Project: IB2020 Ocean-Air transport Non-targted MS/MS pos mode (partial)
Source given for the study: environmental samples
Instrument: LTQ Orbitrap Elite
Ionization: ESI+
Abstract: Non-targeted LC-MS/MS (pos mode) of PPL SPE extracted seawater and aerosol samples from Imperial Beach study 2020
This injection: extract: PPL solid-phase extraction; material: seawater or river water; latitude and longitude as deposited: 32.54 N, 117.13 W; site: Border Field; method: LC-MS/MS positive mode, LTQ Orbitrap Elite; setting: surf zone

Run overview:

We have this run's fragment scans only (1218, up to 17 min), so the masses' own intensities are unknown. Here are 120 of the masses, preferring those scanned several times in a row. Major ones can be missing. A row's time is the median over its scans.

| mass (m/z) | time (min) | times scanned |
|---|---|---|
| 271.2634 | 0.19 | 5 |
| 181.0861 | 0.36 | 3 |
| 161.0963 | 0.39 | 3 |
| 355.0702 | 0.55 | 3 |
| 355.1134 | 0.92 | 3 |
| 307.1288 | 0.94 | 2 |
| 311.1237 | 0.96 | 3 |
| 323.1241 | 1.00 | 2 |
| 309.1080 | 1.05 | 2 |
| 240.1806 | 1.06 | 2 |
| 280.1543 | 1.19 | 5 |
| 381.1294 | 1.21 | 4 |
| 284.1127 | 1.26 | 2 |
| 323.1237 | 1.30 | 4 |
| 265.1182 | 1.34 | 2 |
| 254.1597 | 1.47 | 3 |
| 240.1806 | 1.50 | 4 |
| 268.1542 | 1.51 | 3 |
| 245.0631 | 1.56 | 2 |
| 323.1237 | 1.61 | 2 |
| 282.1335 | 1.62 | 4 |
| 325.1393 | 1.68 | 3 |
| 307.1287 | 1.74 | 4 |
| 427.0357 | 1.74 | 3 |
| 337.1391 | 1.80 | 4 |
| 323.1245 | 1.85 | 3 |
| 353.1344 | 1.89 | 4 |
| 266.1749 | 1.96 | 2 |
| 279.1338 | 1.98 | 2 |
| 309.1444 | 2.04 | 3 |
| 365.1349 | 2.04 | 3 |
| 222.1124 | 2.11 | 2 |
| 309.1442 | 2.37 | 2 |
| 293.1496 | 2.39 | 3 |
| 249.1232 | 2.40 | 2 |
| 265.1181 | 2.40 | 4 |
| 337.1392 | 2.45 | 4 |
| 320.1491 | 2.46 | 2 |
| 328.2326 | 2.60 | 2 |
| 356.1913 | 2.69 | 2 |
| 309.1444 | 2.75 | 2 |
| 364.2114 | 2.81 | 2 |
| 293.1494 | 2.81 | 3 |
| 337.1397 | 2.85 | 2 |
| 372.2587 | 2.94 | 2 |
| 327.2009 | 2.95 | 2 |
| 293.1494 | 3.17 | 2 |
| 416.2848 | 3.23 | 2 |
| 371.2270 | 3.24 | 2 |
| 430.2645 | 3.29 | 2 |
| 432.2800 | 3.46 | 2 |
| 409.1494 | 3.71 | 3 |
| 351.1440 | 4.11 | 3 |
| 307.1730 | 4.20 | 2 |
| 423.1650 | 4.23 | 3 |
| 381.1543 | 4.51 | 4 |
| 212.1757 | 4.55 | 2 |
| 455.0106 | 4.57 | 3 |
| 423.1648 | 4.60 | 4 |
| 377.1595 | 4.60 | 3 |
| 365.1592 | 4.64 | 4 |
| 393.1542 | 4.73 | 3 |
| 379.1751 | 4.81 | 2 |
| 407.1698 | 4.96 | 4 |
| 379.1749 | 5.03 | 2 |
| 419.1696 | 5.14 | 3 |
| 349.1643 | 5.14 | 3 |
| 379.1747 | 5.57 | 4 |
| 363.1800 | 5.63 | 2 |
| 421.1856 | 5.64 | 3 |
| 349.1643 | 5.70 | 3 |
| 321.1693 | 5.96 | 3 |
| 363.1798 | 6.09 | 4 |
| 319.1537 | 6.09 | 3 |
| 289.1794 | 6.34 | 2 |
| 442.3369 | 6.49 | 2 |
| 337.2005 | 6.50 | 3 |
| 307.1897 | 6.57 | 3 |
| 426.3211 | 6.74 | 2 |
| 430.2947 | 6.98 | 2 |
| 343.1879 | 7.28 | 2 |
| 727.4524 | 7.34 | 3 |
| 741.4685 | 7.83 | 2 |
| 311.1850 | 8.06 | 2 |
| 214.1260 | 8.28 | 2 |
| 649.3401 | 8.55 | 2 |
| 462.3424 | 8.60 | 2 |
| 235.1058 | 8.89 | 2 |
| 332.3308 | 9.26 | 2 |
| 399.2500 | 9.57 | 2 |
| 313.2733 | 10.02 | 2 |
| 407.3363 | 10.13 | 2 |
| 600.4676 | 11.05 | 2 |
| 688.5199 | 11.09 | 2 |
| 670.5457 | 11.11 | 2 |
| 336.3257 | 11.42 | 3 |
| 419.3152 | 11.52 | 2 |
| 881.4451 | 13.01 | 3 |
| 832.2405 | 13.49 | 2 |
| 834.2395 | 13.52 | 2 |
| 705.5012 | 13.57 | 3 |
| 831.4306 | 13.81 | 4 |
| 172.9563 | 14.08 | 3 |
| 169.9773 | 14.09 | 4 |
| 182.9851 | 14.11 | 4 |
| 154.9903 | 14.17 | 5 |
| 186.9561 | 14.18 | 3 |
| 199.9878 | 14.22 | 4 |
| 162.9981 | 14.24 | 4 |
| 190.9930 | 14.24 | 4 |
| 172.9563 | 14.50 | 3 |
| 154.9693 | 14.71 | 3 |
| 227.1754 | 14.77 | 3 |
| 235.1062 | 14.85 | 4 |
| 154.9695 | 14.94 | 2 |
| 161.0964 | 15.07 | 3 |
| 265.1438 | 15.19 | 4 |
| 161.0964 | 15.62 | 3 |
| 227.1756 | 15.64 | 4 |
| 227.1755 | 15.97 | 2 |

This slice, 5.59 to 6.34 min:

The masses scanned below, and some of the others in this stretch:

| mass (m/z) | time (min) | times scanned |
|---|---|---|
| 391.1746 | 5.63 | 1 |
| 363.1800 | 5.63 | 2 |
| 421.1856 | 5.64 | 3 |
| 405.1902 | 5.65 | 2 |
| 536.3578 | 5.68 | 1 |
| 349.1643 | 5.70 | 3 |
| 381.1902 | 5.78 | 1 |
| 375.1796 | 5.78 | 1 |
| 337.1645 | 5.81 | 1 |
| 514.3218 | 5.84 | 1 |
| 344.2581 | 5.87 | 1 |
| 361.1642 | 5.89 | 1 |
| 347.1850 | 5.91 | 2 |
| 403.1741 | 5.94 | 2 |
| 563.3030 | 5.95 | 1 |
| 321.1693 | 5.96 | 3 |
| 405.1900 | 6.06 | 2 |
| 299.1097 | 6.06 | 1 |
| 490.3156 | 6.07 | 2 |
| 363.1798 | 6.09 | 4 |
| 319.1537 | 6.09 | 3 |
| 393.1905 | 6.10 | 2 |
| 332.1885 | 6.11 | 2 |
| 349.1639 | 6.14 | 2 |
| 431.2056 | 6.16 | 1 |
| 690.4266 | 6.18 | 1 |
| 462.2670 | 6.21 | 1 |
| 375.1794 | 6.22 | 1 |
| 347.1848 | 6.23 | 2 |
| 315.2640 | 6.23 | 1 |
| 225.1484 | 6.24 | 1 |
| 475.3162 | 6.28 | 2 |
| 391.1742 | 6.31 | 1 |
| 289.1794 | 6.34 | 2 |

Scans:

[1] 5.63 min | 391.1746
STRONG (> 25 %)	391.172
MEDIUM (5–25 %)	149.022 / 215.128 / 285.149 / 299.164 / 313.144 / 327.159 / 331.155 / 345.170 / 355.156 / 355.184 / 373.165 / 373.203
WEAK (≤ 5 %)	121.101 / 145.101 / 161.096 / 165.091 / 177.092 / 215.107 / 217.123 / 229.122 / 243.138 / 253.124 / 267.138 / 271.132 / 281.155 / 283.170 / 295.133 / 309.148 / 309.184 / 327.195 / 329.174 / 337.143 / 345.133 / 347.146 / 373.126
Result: Likely formula C21H26O7 ([M+H]+, ion C21H27O7+).

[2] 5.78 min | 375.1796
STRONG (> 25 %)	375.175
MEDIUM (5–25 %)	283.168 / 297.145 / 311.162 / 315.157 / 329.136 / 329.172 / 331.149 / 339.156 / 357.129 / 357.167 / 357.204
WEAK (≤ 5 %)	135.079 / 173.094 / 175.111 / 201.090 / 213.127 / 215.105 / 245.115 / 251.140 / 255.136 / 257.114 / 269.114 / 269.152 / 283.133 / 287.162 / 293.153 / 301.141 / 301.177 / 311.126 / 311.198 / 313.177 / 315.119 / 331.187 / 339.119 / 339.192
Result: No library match. No formula scored well. Losses from the precursor: CH2O2 to 329.172, C2H6O to 329.136, C2H4O2 to 315.157, CH2O2 + H2O to 311.162. Small ions: 135.079 C9H11O+.

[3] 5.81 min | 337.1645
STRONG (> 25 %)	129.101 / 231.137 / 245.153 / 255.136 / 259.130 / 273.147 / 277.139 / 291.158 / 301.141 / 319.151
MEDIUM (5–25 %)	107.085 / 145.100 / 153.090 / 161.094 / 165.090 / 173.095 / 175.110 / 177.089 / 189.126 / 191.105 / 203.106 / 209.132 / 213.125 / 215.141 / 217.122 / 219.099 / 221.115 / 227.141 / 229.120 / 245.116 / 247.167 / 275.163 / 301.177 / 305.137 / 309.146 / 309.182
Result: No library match. No formula scored well. Losses from the precursor: CH4O to 305.137, CH2O2 to 291.158, CH2O2 + H2O to 273.147, C6H10O5 to 175.110. Small ions: 173.095 C12H13O+, 165.090 C10H13O2+, 153.090 C9H13O2+, 107.085 C8H11+.

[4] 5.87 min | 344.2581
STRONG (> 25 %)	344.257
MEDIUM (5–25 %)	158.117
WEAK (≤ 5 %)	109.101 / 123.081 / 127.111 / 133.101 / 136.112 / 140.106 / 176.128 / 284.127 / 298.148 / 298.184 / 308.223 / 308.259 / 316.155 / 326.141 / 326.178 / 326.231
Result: Best ion formula, uncertain: C22H34NO2+. This ion alone may not settle the call.

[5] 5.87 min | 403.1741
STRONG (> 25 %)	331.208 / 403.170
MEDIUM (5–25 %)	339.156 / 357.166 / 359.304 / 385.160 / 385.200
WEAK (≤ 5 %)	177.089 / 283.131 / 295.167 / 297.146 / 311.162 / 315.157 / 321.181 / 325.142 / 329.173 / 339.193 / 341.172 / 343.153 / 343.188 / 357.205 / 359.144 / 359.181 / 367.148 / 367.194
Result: Best ion formula, uncertain: C22H27O7+. The call may need more than this one scan.

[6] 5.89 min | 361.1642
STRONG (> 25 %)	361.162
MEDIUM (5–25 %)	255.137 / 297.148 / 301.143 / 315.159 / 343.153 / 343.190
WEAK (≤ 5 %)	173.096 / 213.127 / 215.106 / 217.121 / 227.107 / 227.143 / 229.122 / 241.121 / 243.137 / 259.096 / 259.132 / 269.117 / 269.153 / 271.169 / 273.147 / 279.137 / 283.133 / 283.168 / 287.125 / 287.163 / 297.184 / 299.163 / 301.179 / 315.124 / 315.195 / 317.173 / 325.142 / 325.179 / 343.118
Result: Likely formula C20H24O6 ([M+H]+, ion C20H25O6+). Confidence 0.85.
Fragment ions:
361.162 precursor
343.153 C20H23O5+
325.142 C20H21O4+
317.173 C19H25O4+
301.143 C18H21O4+
299.163 C19H23O3+
287.163 C18H23O3+
283.168 C19H23O2+
283.133 C18H19O3+
279.137 C19H19O2+
273.147 C17H21O3+
269.153 C18H21O2+
269.117 C17H17O3+
259.132 C16H19O3+
259.096 C15H15O4+
255.137 C17H19O2+
243.137 C16H19O2+
241.121 C16H17O2+
229.122 C15H17O2+
227.143 C16H19O+
217.121 C14H17O2+
215.106 C14H15O2+
213.127 C15H17O+
173.096 C12H13O+

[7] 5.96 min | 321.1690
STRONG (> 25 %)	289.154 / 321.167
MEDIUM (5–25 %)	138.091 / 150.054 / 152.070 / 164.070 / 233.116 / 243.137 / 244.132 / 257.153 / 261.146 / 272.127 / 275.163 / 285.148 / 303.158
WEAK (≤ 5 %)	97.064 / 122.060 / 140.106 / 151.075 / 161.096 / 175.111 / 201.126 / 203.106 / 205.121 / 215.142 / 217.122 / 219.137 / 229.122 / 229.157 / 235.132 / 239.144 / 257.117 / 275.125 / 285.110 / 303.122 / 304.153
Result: Reads as calcium adduct ion (CaC12H29N2O5+). Confidence 0.53.

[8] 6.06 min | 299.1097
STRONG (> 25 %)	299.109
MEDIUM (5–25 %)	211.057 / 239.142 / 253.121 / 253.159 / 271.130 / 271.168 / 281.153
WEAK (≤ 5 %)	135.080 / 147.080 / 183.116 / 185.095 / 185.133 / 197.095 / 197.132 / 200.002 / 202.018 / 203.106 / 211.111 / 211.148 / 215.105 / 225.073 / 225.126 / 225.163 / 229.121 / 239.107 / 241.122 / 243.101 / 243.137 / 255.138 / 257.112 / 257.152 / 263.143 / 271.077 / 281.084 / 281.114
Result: Reads as calcium adduct ion (CaC12H23N2O2S+). Confidence 0.62.

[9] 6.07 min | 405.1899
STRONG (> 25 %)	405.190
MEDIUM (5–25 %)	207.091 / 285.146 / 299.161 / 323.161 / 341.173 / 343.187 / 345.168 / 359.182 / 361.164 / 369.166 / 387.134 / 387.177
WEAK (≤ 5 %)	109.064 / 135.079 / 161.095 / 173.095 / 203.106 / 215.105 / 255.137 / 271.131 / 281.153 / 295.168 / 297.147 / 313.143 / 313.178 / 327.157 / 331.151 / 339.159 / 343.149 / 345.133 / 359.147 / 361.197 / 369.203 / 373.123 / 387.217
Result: Likely formula C22H28O7 ([M+H]+, ion C22H29O7+). Confidence 0.93. Likely class: Prenol lipids.
Fragment ions:
405.190 precursor
359.147 C20H23O6+
345.168 C20H25O5+
345.133 C19H21O6+
341.173 C21H25O4+
339.159 C21H23O4+
327.157 C20H23O4+
313.178 C20H25O3+
313.143 C19H21O4+
297.147 C19H21O3+
295.168 C20H23O2+
285.146 C18H21O3+
281.153 C19H21O2+
271.131 C17H19O3+
255.137 C17H19O2+
215.105 C14H15O2+
203.106 C13H15O2+
173.095 C12H13O+
161.095 C11H13O+
135.079 C9H11O+
109.064 C7H9O+

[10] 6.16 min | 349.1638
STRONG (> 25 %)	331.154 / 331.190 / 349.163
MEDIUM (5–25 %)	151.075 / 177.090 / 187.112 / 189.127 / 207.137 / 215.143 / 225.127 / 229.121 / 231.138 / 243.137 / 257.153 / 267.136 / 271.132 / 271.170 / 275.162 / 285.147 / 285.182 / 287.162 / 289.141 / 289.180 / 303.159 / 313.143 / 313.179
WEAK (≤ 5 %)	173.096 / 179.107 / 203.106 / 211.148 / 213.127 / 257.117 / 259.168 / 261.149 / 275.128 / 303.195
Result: Likely formula C19H24O6 ([M+H]+, ion C19H25O6+).

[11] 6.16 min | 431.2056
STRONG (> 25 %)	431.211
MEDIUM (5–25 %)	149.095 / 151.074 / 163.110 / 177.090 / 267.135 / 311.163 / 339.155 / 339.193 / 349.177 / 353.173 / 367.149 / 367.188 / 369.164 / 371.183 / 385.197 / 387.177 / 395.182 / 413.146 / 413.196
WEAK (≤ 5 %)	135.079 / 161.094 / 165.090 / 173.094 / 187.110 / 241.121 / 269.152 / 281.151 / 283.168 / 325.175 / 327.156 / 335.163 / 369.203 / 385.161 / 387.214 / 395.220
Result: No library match. No formula scored well. Losses from the precursor: 2 H2O to 395.182, C2H4O2 to 371.183, CH2O2 + H2O to 367.188, C6H10O5 to 269.152. Small ions: 149.095 C10H13O+, 135.079 C9H11O+.

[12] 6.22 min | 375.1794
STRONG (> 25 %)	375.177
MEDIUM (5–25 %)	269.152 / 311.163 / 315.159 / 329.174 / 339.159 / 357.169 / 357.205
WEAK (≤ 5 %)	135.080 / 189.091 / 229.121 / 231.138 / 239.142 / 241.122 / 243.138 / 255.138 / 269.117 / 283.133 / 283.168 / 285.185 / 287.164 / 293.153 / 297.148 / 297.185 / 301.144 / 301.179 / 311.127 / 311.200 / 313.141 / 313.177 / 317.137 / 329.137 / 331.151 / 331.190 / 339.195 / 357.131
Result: Likely formula C21H26O6 ([M+H]+, ion C21H27O6+). Confidence 0.74.
Fragment ions:
375.177 precursor
357.169 C21H25O5+
339.159 C21H23O4+
331.190 C20H27O4+
329.174 C20H25O4+
329.137 C19H21O5+
317.137 C18H21O5+
313.177 C20H25O3+
313.141 C19H21O4+
311.163 C20H23O3+
311.127 C19H19O4+
301.179 C19H25O3+
293.153 C20H21O2+
287.164 C18H23O3+
283.168 C19H23O2+
269.152 C18H21O2+
243.138 C16H19O2+
241.122 C16H17O2+
239.142 C17H19O+
231.138 C15H19O2+
229.121 C15H17O2+
189.091 C12H13O2+
135.080 C9H11O+

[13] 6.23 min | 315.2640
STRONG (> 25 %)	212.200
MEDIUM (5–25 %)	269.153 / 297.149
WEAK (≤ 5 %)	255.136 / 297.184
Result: Likely 2-[3-(decanoylamino)propyl-dimethylazaniumyl]acetate, CCCCCCCCCC(=O)NCCC[N+](C)(C)CC(=O)[O-] (C17H34N2O3, [M+H]+). Confidence 0.72.
Structure candidates for C17H34N2O3 [M+H]+, most likely first:
2-[3-(decanoylamino)propyl-dimethylazaniumyl]acetate, CCCCCCCCCC(=O)NCCC[N+](C)(C)CC(=O)[O-] (0.72)
other (0.28)
Fragment ions:
212.200 C13H26NO+

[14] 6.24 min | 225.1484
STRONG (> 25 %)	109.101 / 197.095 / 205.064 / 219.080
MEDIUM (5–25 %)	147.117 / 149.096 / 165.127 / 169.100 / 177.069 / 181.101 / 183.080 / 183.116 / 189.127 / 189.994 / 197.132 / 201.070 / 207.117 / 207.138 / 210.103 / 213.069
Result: Best ion formula, uncertain: C13H21O3+. This ion alone may not settle the call.

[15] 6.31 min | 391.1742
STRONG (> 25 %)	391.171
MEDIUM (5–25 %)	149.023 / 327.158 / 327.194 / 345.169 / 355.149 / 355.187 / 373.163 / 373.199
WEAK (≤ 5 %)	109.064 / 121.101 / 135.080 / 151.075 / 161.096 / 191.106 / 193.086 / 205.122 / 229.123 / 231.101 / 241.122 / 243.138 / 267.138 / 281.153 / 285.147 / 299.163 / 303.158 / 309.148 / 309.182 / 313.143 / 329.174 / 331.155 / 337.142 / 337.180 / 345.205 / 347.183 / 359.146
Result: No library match. No formula scored well. Losses from the precursor: H2O to 373.163, CH4O to 359.146, CO2 to 347.183, CH2O2 to 345.169. Small ions: 151.075 C9H11O2+, 135.080 C9H11O+, 121.101 C9H13+, 109.064 C7H9O+.

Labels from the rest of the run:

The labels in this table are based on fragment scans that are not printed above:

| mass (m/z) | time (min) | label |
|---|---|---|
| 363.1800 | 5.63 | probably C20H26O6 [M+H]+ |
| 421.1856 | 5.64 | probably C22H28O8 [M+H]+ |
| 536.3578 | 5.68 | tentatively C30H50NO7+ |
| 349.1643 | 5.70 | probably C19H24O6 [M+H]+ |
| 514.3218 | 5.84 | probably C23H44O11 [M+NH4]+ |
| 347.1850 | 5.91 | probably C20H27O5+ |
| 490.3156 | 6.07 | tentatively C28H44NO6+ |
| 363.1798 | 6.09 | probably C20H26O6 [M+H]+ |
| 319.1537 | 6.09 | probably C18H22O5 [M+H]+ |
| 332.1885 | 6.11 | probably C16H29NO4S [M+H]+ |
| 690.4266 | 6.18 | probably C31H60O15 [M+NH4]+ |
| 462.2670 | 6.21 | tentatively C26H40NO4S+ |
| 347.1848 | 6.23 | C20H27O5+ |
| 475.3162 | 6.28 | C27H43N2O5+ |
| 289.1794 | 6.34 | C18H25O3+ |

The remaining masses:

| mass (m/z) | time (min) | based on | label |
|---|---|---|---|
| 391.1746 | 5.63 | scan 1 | probably C21H26O7 [M+H]+ |
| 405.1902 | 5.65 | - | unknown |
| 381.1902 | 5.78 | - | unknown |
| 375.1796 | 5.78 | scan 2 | unknown |
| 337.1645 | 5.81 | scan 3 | unknown |
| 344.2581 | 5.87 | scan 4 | tentatively C22H34NO2+ |
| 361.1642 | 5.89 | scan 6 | probably C20H24O6 [M+H]+ |
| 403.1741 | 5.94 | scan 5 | tentatively C22H27O7+ |
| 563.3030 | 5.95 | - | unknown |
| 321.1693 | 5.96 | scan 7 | probably a calcium adduct ion |
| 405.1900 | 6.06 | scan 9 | probably C22H28O7 [M+H]+ |
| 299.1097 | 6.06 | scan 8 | probably a calcium adduct ion |
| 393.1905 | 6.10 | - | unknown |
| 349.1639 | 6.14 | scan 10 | probably C19H24O6 [M+H]+ |
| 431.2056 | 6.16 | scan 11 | unknown |
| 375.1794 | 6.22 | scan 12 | probably C21H26O6 [M+H]+ |
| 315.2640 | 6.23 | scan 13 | likely 2-[3-(decanoylamino)propyl-dimethylazaniumyl]acetate, C17H34N2O3 [M+H]+, usually a lab contaminant |
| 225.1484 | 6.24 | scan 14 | tentatively C13H21O3+ |
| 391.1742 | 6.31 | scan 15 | unknown |